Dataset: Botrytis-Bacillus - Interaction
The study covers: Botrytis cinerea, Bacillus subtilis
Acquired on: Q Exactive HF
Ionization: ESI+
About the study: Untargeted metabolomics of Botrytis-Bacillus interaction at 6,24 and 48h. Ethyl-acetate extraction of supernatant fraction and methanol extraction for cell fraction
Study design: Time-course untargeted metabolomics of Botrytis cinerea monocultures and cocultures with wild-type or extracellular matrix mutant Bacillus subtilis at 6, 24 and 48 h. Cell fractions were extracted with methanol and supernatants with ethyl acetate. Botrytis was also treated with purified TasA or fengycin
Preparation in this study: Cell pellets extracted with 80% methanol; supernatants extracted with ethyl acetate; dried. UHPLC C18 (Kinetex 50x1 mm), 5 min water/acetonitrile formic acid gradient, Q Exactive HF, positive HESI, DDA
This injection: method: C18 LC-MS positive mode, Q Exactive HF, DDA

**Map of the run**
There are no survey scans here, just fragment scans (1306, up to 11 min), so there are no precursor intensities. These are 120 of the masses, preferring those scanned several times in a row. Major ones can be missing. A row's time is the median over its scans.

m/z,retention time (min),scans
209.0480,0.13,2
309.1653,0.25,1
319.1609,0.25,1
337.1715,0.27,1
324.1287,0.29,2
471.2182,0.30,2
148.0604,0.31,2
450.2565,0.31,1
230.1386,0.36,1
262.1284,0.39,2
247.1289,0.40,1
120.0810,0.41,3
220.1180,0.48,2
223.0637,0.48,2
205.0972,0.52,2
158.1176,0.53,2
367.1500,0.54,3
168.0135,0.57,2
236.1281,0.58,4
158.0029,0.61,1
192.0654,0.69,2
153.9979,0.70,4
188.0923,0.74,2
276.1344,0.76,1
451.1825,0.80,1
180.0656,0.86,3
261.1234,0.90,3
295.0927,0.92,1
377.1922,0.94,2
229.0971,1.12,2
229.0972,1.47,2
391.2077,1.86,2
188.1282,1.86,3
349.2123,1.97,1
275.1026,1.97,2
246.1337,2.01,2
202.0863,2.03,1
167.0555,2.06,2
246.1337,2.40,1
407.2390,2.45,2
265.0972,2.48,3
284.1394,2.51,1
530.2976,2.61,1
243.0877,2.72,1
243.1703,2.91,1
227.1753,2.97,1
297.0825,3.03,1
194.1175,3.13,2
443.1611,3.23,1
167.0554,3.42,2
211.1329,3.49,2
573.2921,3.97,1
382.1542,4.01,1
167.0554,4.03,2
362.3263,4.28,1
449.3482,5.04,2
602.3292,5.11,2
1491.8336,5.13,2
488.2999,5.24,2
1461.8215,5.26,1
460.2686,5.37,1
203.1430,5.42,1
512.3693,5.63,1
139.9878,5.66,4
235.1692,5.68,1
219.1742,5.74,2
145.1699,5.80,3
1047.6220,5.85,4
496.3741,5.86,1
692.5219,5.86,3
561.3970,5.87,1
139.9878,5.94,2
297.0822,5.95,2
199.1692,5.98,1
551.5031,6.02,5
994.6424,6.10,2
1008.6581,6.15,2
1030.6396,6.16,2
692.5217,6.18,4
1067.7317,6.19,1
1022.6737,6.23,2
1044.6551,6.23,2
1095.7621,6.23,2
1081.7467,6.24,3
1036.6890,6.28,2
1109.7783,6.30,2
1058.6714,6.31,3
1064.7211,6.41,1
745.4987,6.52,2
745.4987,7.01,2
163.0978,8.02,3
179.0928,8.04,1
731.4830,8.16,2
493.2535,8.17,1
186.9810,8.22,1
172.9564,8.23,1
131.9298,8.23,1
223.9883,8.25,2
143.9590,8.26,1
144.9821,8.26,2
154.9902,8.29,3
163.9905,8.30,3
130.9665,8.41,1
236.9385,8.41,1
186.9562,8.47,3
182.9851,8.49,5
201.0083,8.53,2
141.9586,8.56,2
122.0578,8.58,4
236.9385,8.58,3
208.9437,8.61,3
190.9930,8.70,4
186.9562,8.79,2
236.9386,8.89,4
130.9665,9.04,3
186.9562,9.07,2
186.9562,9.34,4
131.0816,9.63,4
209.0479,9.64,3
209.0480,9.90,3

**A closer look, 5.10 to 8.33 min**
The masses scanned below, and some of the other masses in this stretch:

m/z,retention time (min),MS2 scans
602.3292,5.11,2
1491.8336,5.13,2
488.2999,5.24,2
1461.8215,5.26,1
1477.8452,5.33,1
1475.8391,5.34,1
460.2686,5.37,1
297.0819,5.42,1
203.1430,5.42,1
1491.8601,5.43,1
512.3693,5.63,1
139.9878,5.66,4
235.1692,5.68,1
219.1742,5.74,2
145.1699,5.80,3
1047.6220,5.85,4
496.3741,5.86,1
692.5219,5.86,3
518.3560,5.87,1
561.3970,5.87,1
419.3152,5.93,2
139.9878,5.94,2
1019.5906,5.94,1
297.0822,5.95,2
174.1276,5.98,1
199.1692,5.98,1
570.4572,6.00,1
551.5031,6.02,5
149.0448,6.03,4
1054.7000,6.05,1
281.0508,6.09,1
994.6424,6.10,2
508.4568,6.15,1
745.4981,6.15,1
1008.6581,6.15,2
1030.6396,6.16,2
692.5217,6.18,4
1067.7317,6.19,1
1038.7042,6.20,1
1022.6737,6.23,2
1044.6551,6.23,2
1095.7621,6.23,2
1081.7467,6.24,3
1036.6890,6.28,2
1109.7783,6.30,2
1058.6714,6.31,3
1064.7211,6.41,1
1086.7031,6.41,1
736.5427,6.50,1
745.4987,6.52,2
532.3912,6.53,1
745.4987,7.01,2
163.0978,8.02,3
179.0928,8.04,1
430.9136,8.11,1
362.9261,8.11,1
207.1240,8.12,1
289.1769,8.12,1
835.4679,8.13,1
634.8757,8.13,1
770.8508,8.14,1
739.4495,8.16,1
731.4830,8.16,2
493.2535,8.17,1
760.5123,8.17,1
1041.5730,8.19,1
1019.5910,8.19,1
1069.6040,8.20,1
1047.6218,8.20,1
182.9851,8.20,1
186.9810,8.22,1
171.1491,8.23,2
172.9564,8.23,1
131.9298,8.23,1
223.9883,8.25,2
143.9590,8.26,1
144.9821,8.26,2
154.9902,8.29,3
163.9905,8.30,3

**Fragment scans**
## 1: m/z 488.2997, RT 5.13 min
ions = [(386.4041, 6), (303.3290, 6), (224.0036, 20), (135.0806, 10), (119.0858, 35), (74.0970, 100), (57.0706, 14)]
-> By mass alone: 135.0806 C9H11O+, 119.0858 C9H11+, 74.0970 C4H12N+. Candidate ion formulas, none certain: C21H47NO9P+, score 0.16.

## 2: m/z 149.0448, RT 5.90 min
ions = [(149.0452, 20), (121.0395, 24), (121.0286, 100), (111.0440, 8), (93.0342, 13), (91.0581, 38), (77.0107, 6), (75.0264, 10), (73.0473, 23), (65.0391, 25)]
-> By mass alone: 111.0440 C6H7O2+.

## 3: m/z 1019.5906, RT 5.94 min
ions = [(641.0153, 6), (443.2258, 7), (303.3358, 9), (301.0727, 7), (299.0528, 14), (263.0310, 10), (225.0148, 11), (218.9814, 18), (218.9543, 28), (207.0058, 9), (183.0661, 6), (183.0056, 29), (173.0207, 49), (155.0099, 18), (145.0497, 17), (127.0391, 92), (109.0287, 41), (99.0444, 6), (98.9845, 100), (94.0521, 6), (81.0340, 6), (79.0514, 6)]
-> By mass alone: 145.0497 C6H9O4+, 127.0391 C6H7O3+, 109.0287 C6H5O2+, 99.0444 C5H7O2+, 81.0340 C5H5O+.

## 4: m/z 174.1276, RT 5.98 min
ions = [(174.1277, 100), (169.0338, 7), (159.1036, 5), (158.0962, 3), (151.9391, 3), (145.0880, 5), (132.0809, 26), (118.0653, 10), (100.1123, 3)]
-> Tentatively 2,2,4-Trimethyl-1,2-dihydroquinoline, CC1=CC(C)(C)Nc2ccccc21 (C12H15N, [M+H]+). Class: Quinolines and derivatives.
Peak formulas, by exact mass: 118.0653 C8H8N+ (loss of C4H8); 132.0809 C9H10N+ (loss of C3H6); 145.0880 C10H11N+•; 158.0962 C11H12N+ (loss of CH4); 159.1036 C11H13N+•; 174.1277 precursor
Ranked candidates for C12H15N [M+H]+: 0.65 2,2,4-Trimethyl-1,2-dihydroquinoline, CC1=CC(C)(C)Nc2ccccc21; 0.35 something else

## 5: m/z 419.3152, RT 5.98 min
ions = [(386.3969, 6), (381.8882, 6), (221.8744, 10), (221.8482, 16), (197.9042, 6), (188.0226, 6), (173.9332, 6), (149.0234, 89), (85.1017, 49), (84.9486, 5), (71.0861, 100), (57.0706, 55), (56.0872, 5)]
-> C26H43O4+; most likely C26H42O4 as [M+H]+. No structure assigned. Class: Benzene and substituted derivatives.
Peak formulas, by exact mass: 57.0706 C4H9+; 71.0861 C5H11+; 85.1017 C6H13+; 149.0234 C8H5O3+

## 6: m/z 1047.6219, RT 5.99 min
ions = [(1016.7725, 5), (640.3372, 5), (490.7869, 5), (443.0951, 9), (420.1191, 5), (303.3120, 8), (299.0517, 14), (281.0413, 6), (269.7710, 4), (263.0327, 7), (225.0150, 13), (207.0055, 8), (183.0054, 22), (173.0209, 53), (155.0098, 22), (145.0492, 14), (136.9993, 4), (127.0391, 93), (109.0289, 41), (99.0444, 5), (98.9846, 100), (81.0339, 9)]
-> C50H96O20P+; most likely C50H95O20P as [M+H]+. No structure assigned.
Peak formulas, by exact mass: 81.0339 C5H5O+; 98.9846 H4O4P+; 99.0444 C5H7O2+; 109.0289 C6H5O2+; 127.0391 C6H7O3+; 136.9993 C3H6O4P+; 145.0492 C6H9O4+; 155.0098 C3H8O5P+; 173.0209 C3H10O6P+; 183.0054 C4H8O6P+; 207.0055 C6H8O6P+; 263.0327 C9H12O7P+; 443.0951 C15H24O13P+
Ranked candidates for C50H95O20P [M+H]+: 0.13 CCCCCCCCCCCCCCCC(=O)OCC(COC1OC(COC2OC(COP(=O)(O)OCC(O)CO)C(O)C(O)C2O)C(O)C(O)C1O)OC(=O)CCCCCCCCCCCCCCC; 0.87 something else

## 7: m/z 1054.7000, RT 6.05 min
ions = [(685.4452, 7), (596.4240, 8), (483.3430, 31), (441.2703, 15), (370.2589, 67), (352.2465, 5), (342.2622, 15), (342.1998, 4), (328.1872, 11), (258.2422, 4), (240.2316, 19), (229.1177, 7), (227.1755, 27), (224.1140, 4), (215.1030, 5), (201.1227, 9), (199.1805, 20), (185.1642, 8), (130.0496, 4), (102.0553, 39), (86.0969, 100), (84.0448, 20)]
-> [M+H]+ of C53H95N7O14; a weak lead is CCC(C)CCCCCCCCC(O)CC(=O)NC(CCC(=O)O)C(=O)NC(CC(C)C)C(=O)NC(CC(C)C)C(=O)NC(C(=O)NC(CC(=O)O)C(=O)NC(CC(C)C)C(=O)NC(CC(C)C)C(=O)O)C(C)C or something close to it. Class: Carboxylic acids and derivatives.
Peak formulas, by exact mass: 84.0448 C4H6NO+; 86.0969 C5H12N+; 102.0553 C4H8NO2+; 130.0496 C5H8NO3+; 185.1642 C10H21N2O+; 199.1805 C11H23N2O+; 215.1030 C9H15N2O4+; 227.1755 C12H23N2O2+; 229.1177 C10H17N2O4+; 328.1872 C15H26N3O5+; 342.2622 C15H32N7O2+; 352.2465 C16H30N7O2+; 370.2589 C20H36NO5+; 483.3430 C26H47N2O6+; 596.4240 C27H58N5O9+; 685.4452 C39H61N2O8+
Ranked candidates for C53H95N7O14 [M+H]+: 0.19 CCC(C)CCCCCCCCC(O)CC(=O)NC(CCC(=O)O)C(=O)NC(CC(C)C)C(=O)NC(CC(C)C)C(=O)NC(C(=O)NC(CC(=O)O)C(=O)NC(CC(C)C)C(=O)NC(CC(C)C)C(=O)O)C(C)C; 0.12 CC(C)CCCCCCCCCC(O)CC(=O)NC(CCC(=O)O)C(=O)NC(CC(C)C)C(=O)NC(CC(C)C)C(=O)NC(C(=O)NC(CC(=O)O)C(=O)NC(CC(C)C)C(=O)NC(CC(C)C)C(=O)O)C(C)C; 0.05 Gageostatin B, CCC(C)CC(C)CCCCCC(O)CC(=O)NC(CCC(=O)O)C(=O)NC(CC(C)C)C(=O)NC(CC(C)C)C(=O)NC(C(=O)NC(CC(=O)O)C(=O)NC(CC(C)C)C(=O)NC(CC(C)C)C(=O)O)C(C)C; 0.64 something else

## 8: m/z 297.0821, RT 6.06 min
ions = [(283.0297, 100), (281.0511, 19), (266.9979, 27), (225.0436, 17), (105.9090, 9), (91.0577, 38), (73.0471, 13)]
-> Reads as iron adduct ion (FeC10H25O4S+).

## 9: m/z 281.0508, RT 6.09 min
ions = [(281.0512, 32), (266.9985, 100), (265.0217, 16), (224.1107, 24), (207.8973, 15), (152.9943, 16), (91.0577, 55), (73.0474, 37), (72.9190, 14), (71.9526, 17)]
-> Likely siloxane background ion.

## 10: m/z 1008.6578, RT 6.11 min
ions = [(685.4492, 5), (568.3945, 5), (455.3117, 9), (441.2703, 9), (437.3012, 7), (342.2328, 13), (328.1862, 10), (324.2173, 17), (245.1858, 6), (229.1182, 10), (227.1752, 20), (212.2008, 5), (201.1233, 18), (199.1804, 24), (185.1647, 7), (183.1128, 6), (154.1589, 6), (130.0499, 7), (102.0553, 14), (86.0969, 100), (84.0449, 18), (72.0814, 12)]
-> C51H90N7O13+; most likely C51H89N7O13 as [M+H]+. No structure assigned.
Peak formulas, by exact mass: 72.0814 C4H10N+; 84.0449 C4H6NO+; 86.0969 C5H12N+; 102.0553 C4H8NO2+; 130.0499 C5H8NO3+; 154.1589 C10H20N+; 183.1128 C9H15N2O2+; 185.1647 C10H21N2O+; 199.1804 C11H23N2O+; 201.1233 C9H17N2O3+; 212.2008 C13H26NO+; 227.1752 C12H23N2O2+; 229.1182 C10H17N2O4+; 245.1858 C12H25N2O3+; 324.2173 C18H30NO4+; 437.3012 C24H41N2O5+; 455.3117 C24H43N2O6+

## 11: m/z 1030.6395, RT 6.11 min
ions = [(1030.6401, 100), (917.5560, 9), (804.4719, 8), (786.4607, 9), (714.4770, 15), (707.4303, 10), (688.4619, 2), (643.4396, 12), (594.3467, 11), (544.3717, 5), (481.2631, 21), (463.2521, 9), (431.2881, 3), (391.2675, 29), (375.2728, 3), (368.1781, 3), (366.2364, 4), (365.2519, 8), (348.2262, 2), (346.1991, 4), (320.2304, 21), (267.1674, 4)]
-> Appears at about the same time as scan 10, and the two masses fit one molecule, C51H89N7O13, as [M+H]+ there and [M+Na]+ here. The ion is then C51H89N7NaO13+.
Peak formulas, by exact mass: 348.2262 C17H31N3NaO3+; 368.1781 C12H26N5O8+; 917.5560 C45H78N6NaO12+ (loss of C6H11NO); 1030.6401 precursor
Ranked candidates for C51H89N7O13 [M+Na]+: 0.17 Surfactin A, CC(C)CCCCCCCC1CC(=O)NC(CCC(=O)O)C(=O)NC(CC(C)C)C(=O)NC(CC(C)C)C(=O)NC(C(C)C)C(=O)NC(CC(=O)O)C(=O)NC(CC(C)C)C(=O)NC(CC(C)C)C(=O)O1; 0.08 CCC(C)C1NC(=O)C(CC(C)C)NC(=O)C(CC(=O)O)NC(=O)C(C(C)C)NC(=O)C(CC(C)C)NC(=O)C(CC(C)C)NC(=O)C(CCC(=O)O)NC(=O)CC(CCCCCCCC(C)C)OC1=O; 0.08 CCC(C)CCCCCCC1CC(=O)NC(CCC(=O)O)C(=O)NC(CC(C)C)C(=O)NC(CC(C)C)C(=O)NC(C(C)C)C(=O)NC(CC(=O)O)C(=O)NC(CC(C)C)C(=O)NC(CC(C)C)C(=O)O1; 0.06 CCC(C)CCCCCCC1CC(=O)NC(CCC(=O)O)C(=O)NC(CC(C)C)C(=O)NC(CC(C)C)C(=O)NC(C(C)C)C(=O)NC(CC(=O)O)C(=O)NC(CC(C)C)C(=O)NC(C(C)CC)C(=O)O1; 0.03 Gageostatin C, CCC(C)CC(C)CCCC=CC(=O)NC(CCC(=O)O)C(=O)NC(CC(C)C)C(=O)NC(CC(C)C)C(=O)NC(C(=O)NC(CC(=O)O)C(=O)NC(CC(C)C)C(=O)NC(CC(C)C)C(=O)O)C(C)C; 0.58 something else

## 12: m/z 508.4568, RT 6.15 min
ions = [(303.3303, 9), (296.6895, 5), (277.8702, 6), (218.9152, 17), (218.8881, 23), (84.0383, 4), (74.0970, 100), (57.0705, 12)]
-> By mass alone: 74.0970 C4H12N+, 57.0705 C4H9+.

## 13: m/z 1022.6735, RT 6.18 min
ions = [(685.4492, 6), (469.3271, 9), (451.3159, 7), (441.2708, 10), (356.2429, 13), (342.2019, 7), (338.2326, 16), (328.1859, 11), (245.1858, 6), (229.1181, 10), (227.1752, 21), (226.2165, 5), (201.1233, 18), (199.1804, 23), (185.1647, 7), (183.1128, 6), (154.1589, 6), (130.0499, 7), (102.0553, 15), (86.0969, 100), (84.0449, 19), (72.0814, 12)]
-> C52H92N7O13+; most likely C52H91N7O13 as [M+H]+. No structure assigned. Class: Peptidomimetics.
Peak formulas, by exact mass: 72.0814 C4H10N+; 84.0449 C4H6NO+; 86.0969 C5H12N+; 102.0553 C4H8NO2+; 130.0499 C5H8NO3+; 154.1589 C10H20N+; 183.1128 C9H15N2O2+; 185.1647 C10H21N2O+; 199.1804 C11H23N2O+; 201.1233 C9H17N2O3+; 226.2165 C14H28NO+; 227.1752 C12H23N2O2+; 229.1181 C10H17N2O4+; 245.1858 C12H25N2O3+; 328.1859 C13H24N6O4+•; 338.2326 C19H32NO4+; 342.2019 C16H28N3O5+; 356.2429 C19H34NO5+; 469.3271 C25H45N2O6+

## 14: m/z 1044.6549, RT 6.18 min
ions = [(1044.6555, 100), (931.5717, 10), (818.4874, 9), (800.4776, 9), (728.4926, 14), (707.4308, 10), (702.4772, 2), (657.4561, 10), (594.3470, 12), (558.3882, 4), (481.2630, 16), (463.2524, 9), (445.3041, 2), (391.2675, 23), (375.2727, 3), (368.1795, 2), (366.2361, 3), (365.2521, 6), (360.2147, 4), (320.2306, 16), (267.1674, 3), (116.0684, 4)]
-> Appears at about the same time as scan 13, and the two masses fit one molecule, C52H91N7O13, as [M+H]+ there and [M+Na]+ here. [M+Na]+, C52H91N7O13, C1(CC(C)C)NC(=O)C(CC(C)C)NC(=O)C(CCC(=O)O)NC(=O)CC(CCCCCCCCC(C)C)OC(=O)C(CC(C)C)NC(=O)C(CC(C)C)NC(=O)C(CC(=O)O)NC(=O)C(C(C)C)NC1=O, Surfactin B [level 2] Chain isomers are possible.
Peak formulas, by exact mass: 931.5717 C46H80N6NaO12+ (loss of C6H11NO); 1044.6555 precursor

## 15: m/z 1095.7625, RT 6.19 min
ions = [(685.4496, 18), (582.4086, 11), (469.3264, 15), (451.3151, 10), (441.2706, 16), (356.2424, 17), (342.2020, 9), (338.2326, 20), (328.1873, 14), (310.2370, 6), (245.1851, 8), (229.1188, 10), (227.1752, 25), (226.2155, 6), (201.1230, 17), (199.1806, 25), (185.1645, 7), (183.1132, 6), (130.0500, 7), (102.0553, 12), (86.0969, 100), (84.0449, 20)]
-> Tentative composition C56H103N8O13+.
Peak formulas, by exact mass: 84.0449 C4H6NO+; 86.0969 C5H12N+; 102.0553 C4H8NO2+; 130.0500 C5H8NO3+; 183.1132 C9H15N2O2+; 185.1645 C10H21N2O+; 199.1806 C11H23N2O+; 201.1230 C9H17N2O3+; 227.1752 C12H23N2O2+; 229.1188 C10H17N2O4+; 328.1873 C15H26N3O5+; 338.2326 C19H32NO4+; 342.2020 C16H28N3O5+; 356.2424 C17H32N4O4+•; 451.3151 C21H39N8O3+

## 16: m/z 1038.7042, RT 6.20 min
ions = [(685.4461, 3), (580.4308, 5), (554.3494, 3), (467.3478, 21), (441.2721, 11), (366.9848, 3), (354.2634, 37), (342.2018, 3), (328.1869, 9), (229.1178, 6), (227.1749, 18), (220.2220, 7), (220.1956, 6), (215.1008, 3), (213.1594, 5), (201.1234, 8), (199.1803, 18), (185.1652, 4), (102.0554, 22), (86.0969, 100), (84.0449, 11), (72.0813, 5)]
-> [M+H]+ of C53H95N7O13; a weak lead is CC(C)CCCCCCCCCCCC(=O)NC(CCC(=O)O)C(=O)NC(CC(C)C)C(=O)NC(CC(C)C)C(=O)NC(C(=O)NC(CC(=O)O)C(=O)NC(CC(C)C)C(=O)NC(CC(C)C)C(=O)O)C(C)C or something close to it. Class: Carboxylic acids and derivatives.
Peak formulas, by exact mass: 72.0813 C4H10N+; 84.0449 C4H6NO+; 86.0969 C5H12N+; 102.0554 C4H8NO2+; 185.1652 C10H21N2O+; 199.1803 C11H23N2O+; 201.1234 C9H17N2O3+; 213.1594 C11H21N2O2+; 227.1749 C12H23N2O2+; 229.1178 C10H17N2O4+; 328.1869 C15H26N3O5+; 441.2721 C21H37N4O6+; 467.3478 C26H47N2O5+
Ranked candidates for C53H95N7O13 [M+H]+: 0.24 CC(C)CCCCCCCCCCCC(=O)NC(CCC(=O)O)C(=O)NC(CC(C)C)C(=O)NC(CC(C)C)C(=O)NC(C(=O)NC(CC(=O)O)C(=O)NC(CC(C)C)C(=O)NC(CC(C)C)C(=O)O)C(C)C; 0.03 CCCCCCCCCCCCCCC(=O)NC(CCC(=O)O)C(=O)NC(CC(C)C)C(=O)NC(CC(C)C)C(=O)NC(C(=O)NC(CC(=O)O)C(=O)NC(CC(C)C)C(=O)NC(CC(C)C)C(=O)O)C(C)C (in silico); 0.73 something else

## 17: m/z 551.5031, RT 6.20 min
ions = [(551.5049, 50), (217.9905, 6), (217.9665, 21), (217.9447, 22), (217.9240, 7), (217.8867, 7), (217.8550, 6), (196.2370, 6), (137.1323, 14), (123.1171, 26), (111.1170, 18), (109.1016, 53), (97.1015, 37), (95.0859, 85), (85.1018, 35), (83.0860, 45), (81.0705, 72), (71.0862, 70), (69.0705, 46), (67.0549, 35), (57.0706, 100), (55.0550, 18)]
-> Tentative composition C35H67O4+.
Peak formulas, by exact mass: 55.0550 C4H7+; 57.0706 C4H9+; 67.0549 C5H7+; 69.0705 C5H9+; 71.0862 C5H11+; 81.0705 C6H9+; 83.0860 C6H11+; 85.1018 C6H13+; 95.0859 C7H11+; 97.1015 C7H13+; 109.1016 C8H13+; 111.1170 C8H15+; 123.1171 C9H15+; 137.1323 C10H17+; 551.5049 precursor

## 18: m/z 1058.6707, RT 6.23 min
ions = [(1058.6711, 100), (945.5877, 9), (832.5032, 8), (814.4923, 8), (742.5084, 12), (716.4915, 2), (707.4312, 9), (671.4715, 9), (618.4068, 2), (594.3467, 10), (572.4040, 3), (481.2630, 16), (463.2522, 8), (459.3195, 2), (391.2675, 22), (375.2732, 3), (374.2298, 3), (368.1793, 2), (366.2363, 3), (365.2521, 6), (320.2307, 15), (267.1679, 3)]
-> C53H93N7NaO13+; most likely C53H93N7O13 as [M+Na]+. No structure assigned. Class: Peptidomimetics.
Peak formulas, by exact mass: 267.1679 C12H24N2NaO3+; 945.5877 C47H82N6NaO12+ (loss of C6H11NO); 1058.6711 precursor

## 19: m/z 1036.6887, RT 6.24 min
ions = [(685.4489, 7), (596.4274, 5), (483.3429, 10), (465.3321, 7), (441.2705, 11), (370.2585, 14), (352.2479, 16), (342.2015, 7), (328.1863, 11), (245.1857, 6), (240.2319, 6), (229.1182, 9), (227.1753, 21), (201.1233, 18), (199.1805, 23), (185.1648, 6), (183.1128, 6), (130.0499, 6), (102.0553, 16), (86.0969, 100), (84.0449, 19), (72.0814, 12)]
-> Appears at about the same time as scan 18, and together they fit one molecule, C53H93N7O13, as [M+Na]+ there and [M+H]+ here. That would make the ion C53H94N7O13+.
Peak formulas, by exact mass: 72.0814 C4H10N+; 84.0449 C4H6NO+; 86.0969 C5H12N+; 102.0553 C4H8NO2+; 130.0499 C5H8NO3+; 183.1128 C9H15N2O2+; 185.1648 C10H21N2O+; 199.1805 C11H23N2O+; 201.1233 C9H17N2O3+; 227.1753 C12H23N2O2+; 229.1182 C10H17N2O4+; 240.2319 C15H30NO+; 245.1857 C12H25N2O3+; 328.1863 C15H26N3O5+; 352.2479 C20H34NO4+; 370.2585 C20H36NO5+; 465.3321 C26H45N2O5+; 483.3429 C26H47N2O6+

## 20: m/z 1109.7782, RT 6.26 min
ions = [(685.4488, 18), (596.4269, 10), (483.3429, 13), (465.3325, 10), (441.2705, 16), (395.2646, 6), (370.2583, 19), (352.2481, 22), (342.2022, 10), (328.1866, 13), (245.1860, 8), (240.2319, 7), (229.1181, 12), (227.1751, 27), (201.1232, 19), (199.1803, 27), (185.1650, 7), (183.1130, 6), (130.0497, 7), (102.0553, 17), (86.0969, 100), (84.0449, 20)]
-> C57H105N8O13+; most likely C57H101N7O13 as [M+NH4]+. No structure assigned.
Peak formulas, by exact mass: 84.0449 C4H6NO+; 86.0969 C5H12N+; 102.0553 C4H8NO2+; 130.0497 C5H8NO3+; 183.1130 C9H15N2O2+; 185.1650 C10H21N2O+; 199.1803 C11H23N2O+; 201.1232 C9H17N2O3+; 227.1751 C12H23N2O2+; 229.1181 C10H17N2O4+; 240.2319 C15H30NO+; 245.1860 C12H25N2O3+; 328.1866 C15H26N3O5+; 342.2022 C16H28N3O5+; 352.2481 C20H34NO4+; 465.3325 C26H45N2O5+; 483.3429 C26H47N2O6+

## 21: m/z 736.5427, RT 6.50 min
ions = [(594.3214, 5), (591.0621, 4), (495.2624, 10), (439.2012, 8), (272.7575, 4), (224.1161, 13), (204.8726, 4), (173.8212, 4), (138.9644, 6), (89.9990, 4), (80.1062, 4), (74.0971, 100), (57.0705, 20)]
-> Tentative composition C51H71NNaO+. This scan alone may not settle the call.
Peak formulas, by exact mass: 57.0705 C4H9+; 74.0971 C4H12N+

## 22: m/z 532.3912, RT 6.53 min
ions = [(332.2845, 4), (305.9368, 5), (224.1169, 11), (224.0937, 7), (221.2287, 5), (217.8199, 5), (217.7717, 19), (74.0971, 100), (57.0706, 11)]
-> Ion formula C32H55NO3P+; adduct and structure open. This scan alone may not settle the call.
Peak formulas, by exact mass: 57.0706 C4H9+

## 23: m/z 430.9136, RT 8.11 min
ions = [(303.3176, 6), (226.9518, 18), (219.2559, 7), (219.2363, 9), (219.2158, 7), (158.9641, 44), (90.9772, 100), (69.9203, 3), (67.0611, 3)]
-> Likely salt cluster ion.

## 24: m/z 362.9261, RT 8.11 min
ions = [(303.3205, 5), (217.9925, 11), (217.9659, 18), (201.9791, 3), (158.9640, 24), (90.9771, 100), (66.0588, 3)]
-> Likely salt cluster ion.

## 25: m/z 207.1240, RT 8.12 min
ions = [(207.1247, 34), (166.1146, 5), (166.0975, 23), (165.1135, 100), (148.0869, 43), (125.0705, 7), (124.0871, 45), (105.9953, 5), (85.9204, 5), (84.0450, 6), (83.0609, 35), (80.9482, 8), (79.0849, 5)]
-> C10H15N4O+; most likely C10H14N4O as [M+H]+. No structure assigned.
Peak formulas, by exact mass: 83.0609 C4H7N2+ (loss of C6H8N2O); 84.0450 C4H6NO+ (loss of C6H9N3); 124.0871 C6H10N3+ (loss of C4H5NO); 125.0705 C6H9N2O+ (loss of C4H6N2); 148.0869 C8H10N3+ (loss of C2H5NO); 165.1135 C8H13N4+ (loss of C2H2O); 166.0975 C8H12N3O+ (loss of C2H3N); 207.1247 precursor

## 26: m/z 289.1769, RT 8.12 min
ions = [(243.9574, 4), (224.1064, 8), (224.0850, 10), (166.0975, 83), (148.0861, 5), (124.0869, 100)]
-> C14H21N6O+; most likely C14H20N6O as [M+H]+. No structure assigned.
Peak formulas, by exact mass: 124.0869 C6H10N3+ (loss of C8H11N3O); 166.0975 C8H12N3O+ (loss of C6H9N3)

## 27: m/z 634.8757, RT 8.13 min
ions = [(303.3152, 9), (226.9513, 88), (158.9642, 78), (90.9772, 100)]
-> Likely salt cluster ion.

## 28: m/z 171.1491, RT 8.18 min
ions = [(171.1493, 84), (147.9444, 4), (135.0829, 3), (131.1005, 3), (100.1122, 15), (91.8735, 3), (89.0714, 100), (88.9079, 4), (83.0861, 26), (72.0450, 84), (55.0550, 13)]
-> C9H19N2O+; most likely C9H18N2O as [M+H]+. No structure assigned.
Peak formulas, by exact mass: 55.0550 C4H7+ (loss of C5H12N2O); 72.0450 C3H6NO+ (loss of C6H13N); 83.0861 C6H11+ (loss of C3H8N2O); 89.0714 C3H9N2O+ (loss of C6H10); 100.1122 C6H14N+ (loss of C3H5NO); 171.1493 precursor
Ranked candidates for C9H18N2O [M+H]+: 0.28 3-Cyclohexyl-1,1-dimethylurea, CN(C)C(=O)NC1CCCCC1; 0.72 something else

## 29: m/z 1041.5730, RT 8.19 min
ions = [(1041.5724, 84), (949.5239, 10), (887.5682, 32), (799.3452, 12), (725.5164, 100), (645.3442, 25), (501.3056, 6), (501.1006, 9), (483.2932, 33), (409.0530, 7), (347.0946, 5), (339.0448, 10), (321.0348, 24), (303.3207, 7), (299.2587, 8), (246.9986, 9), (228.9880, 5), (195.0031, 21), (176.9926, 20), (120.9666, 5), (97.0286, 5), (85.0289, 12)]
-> By mass alone: 97.0286 C5H5O2+, 85.0289 C4H5O2+.

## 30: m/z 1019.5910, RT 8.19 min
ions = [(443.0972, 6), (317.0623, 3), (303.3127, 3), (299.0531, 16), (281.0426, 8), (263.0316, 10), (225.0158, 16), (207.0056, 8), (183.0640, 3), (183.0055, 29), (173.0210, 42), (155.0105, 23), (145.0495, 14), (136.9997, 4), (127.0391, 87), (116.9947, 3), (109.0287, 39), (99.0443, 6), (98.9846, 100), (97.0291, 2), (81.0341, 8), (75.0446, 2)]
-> By mass alone: 127.0391 C6H7O3+, 109.0287 C6H5O2+, 99.0443 C5H7O2+, 81.0341 C5H5O+.

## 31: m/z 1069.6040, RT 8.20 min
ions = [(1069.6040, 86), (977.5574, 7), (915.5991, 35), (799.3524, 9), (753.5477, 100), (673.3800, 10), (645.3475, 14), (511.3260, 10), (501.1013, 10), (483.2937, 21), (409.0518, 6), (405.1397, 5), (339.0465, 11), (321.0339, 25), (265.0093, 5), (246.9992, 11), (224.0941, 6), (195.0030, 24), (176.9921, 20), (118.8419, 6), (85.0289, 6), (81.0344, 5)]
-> Tentative composition C50H95NaO20P+.
Peak formulas, by exact mass: 81.0344 C5H5O+; 85.0289 C4H5O2+; 176.9921 C3H7NaO5P+; 195.0030 C3H9NaO6P+; 265.0093 C6H11NaO8P+; 339.0465 C9H17NaO10P+; 409.0518 C12H19NaO12P+; 483.2937 C24H44NaO8+; 753.5477 C41H78NaO10+; 799.3524 C33H61NaO18P+; 915.5991 C49H88O13P+; 977.5574 C47H87NaO17P+ (loss of C3H8O3); 1069.6040 precursor

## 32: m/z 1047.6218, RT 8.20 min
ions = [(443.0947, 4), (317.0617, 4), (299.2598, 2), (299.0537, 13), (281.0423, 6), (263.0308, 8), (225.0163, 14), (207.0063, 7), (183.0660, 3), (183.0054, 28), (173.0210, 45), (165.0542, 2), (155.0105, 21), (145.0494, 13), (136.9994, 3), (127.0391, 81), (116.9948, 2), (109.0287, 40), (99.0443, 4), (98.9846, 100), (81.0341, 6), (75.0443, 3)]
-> Tentative composition C50H96O20P+.
Peak formulas, by exact mass: 81.0341 C5H5O+; 98.9846 H4O4P+; 109.0287 C6H5O2+; 127.0391 C6H7O3+; 145.0494 C6H9O4+; 155.0105 C3H8O5P+; 173.0210 C3H10O6P+; 183.0054 C4H8O6P+; 207.0063 C6H8O6P+; 225.0163 C6H10O7P+; 281.0423 C9H14O8P+; 299.0537 C9H16O9P+; 443.0947 C15H24O13P+

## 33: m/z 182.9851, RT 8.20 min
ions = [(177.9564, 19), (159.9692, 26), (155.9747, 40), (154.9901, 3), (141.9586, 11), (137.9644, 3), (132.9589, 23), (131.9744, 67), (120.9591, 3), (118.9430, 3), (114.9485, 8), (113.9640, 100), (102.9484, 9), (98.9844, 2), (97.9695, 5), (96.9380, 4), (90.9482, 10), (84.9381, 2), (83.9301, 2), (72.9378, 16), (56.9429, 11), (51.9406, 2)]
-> Likely inorganic or metal-containing ion.

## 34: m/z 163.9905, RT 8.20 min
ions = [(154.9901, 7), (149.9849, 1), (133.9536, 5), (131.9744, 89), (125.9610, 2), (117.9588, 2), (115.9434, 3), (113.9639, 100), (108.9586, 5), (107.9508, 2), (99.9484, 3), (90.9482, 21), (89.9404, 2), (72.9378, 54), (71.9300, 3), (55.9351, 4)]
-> Likely inorganic or metal-containing ion.

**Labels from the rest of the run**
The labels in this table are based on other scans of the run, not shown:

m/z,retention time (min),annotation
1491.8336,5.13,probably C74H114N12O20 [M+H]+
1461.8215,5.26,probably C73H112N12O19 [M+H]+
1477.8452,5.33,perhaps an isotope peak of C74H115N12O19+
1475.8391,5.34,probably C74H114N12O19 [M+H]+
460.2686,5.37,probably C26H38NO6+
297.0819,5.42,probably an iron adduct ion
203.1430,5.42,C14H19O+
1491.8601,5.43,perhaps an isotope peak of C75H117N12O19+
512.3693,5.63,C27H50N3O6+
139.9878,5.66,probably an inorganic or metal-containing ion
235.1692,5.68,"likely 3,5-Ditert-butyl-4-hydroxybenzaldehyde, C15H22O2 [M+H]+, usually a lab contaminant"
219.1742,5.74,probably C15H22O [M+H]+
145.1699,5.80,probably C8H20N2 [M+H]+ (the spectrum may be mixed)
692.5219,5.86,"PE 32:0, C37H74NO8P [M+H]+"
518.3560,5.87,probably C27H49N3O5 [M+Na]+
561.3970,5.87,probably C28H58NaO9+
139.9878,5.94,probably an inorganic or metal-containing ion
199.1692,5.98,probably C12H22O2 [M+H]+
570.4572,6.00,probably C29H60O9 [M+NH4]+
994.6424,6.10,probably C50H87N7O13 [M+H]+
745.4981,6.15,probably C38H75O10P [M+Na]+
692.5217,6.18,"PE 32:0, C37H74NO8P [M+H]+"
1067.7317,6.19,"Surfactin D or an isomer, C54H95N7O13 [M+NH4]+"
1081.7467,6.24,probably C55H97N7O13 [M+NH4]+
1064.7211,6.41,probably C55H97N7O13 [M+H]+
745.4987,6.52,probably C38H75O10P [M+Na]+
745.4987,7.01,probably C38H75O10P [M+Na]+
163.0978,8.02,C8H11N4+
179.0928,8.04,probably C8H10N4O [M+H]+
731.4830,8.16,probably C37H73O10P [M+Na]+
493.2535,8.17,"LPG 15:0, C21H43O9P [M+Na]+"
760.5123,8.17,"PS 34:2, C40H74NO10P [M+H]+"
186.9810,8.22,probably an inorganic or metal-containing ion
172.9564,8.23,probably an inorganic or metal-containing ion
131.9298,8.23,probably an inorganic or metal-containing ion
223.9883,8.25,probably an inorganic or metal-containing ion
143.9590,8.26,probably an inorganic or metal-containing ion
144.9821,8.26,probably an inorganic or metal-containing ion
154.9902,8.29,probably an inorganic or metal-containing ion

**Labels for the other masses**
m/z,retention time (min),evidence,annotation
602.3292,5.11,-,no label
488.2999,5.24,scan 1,no label
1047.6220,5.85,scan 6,probably C50H95O20P [M+H]+
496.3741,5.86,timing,probably [M+H]+ of the molecule that gives 518.3560 (C27H49N3O5)
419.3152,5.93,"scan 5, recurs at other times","probably C26H42O4 [M+H]+ (perhaps background, or a peak's tail)"
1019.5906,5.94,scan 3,no label
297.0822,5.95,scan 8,probably an iron adduct ion
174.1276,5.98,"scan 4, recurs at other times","tentatively 2,2,4-Trimethyl-1,2-dihydroquinoline, C12H15N [M+H]+, usually a lab contaminant (perhaps background, or a peak's tail)"
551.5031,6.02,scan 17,tentatively C35H67O4+
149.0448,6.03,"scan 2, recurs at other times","no label (perhaps background, or a peak's tail)"
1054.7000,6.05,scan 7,"tentatively CCC(C)CCCCCCCCC(O)CC(=O)NC(CCC(=O)O)C(=O)NC(CC(C)C)C(=O)NC(CC(C)C)C(=O)NC(C(=O)NC(CC(=O)O)C(=O)NC(CC(C)C)C(=O)NC(CC(C)C)C(=O)O)C(C)C or an isomer, C53H95N7O14 [M+H]+"
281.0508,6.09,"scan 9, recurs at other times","probably a siloxane background ion (perhaps background, or a peak's tail)"
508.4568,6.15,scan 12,no label
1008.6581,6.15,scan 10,probably C51H89N7O13 [M+H]+
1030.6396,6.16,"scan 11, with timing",probably [M+Na]+ of the molecule that gives 1008.6581 (C51H89N7O13)
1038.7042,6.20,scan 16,"tentatively CC(C)CCCCCCCCCCCC(=O)NC(CCC(=O)O)C(=O)NC(CC(C)C)C(=O)NC(CC(C)C)C(=O)NC(C(=O)NC(CC(=O)O)C(=O)NC(CC(C)C)C(=O)NC(CC(C)C)C(=O)O)C(C)C or an isomer, C53H95N7O13 [M+H]+"
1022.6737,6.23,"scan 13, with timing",probably [M+H]+ of the molecule that gives 1044.6551 (putatively Surfactin B or an isomer)
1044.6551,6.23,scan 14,"putatively Surfactin B or an isomer, C52H91N7O13 [M+Na]+"
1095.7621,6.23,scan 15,tentatively C56H103N8O13+
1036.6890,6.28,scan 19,probably C53H93N7O13 [M+H]+
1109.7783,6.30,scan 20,probably C57H101N7O13 [M+NH4]+
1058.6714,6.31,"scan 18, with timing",probably [M+Na]+ of the molecule that gives 1036.6890 (C53H93N7O13)
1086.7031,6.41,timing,probably [M+Na]+ of the molecule that gives 1064.7211 (C55H97N7O13)
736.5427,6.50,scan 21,tentatively C51H71NNaO+
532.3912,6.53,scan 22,probably C32H55NO3P+
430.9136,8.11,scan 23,probably a salt cluster ion
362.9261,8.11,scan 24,probably a salt cluster ion
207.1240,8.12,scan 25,probably C10H14N4O [M+H]+
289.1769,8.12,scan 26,probably C14H20N6O [M+H]+
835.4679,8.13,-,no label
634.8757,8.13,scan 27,probably a salt cluster ion
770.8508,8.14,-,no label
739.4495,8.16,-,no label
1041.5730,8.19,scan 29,no label
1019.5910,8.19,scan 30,no label
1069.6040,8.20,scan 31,tentatively C50H95NaO20P+
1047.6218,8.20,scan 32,tentatively C50H96O20P+
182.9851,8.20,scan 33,probably an inorganic or metal-containing ion
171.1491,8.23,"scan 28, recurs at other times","probably C9H18N2O [M+H]+ (perhaps background, or a peak's tail)"
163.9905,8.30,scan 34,probably an inorganic or metal-containing ion

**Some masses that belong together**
- At 5.87 min, 2 masses probably come from one molecule, C27H49N3O5: 518.3560 [M+Na]+ and 496.3741 [M+H]+.
- At 6.15 min, 2 masses probably come from one molecule, C51H89N7O13: 1008.6581 [M+H]+ and 1030.6396 [M+Na]+.
- At 6.23 min, 2 masses probably come from one molecule, putatively Surfactin B or an isomer (C52H91N7O13): 1044.6551 [M+Na]+ and 1022.6737 [M+H]+.
- At 6.28 min, 2 masses probably come from one molecule, C53H93N7O13: 1036.6890 [M+H]+ and 1058.6714 [M+Na]+.
- At 6.41 min, 2 masses probably come from one molecule, C55H97N7O13: 1064.7211 [M+H]+ and 1086.7031 [M+Na]+.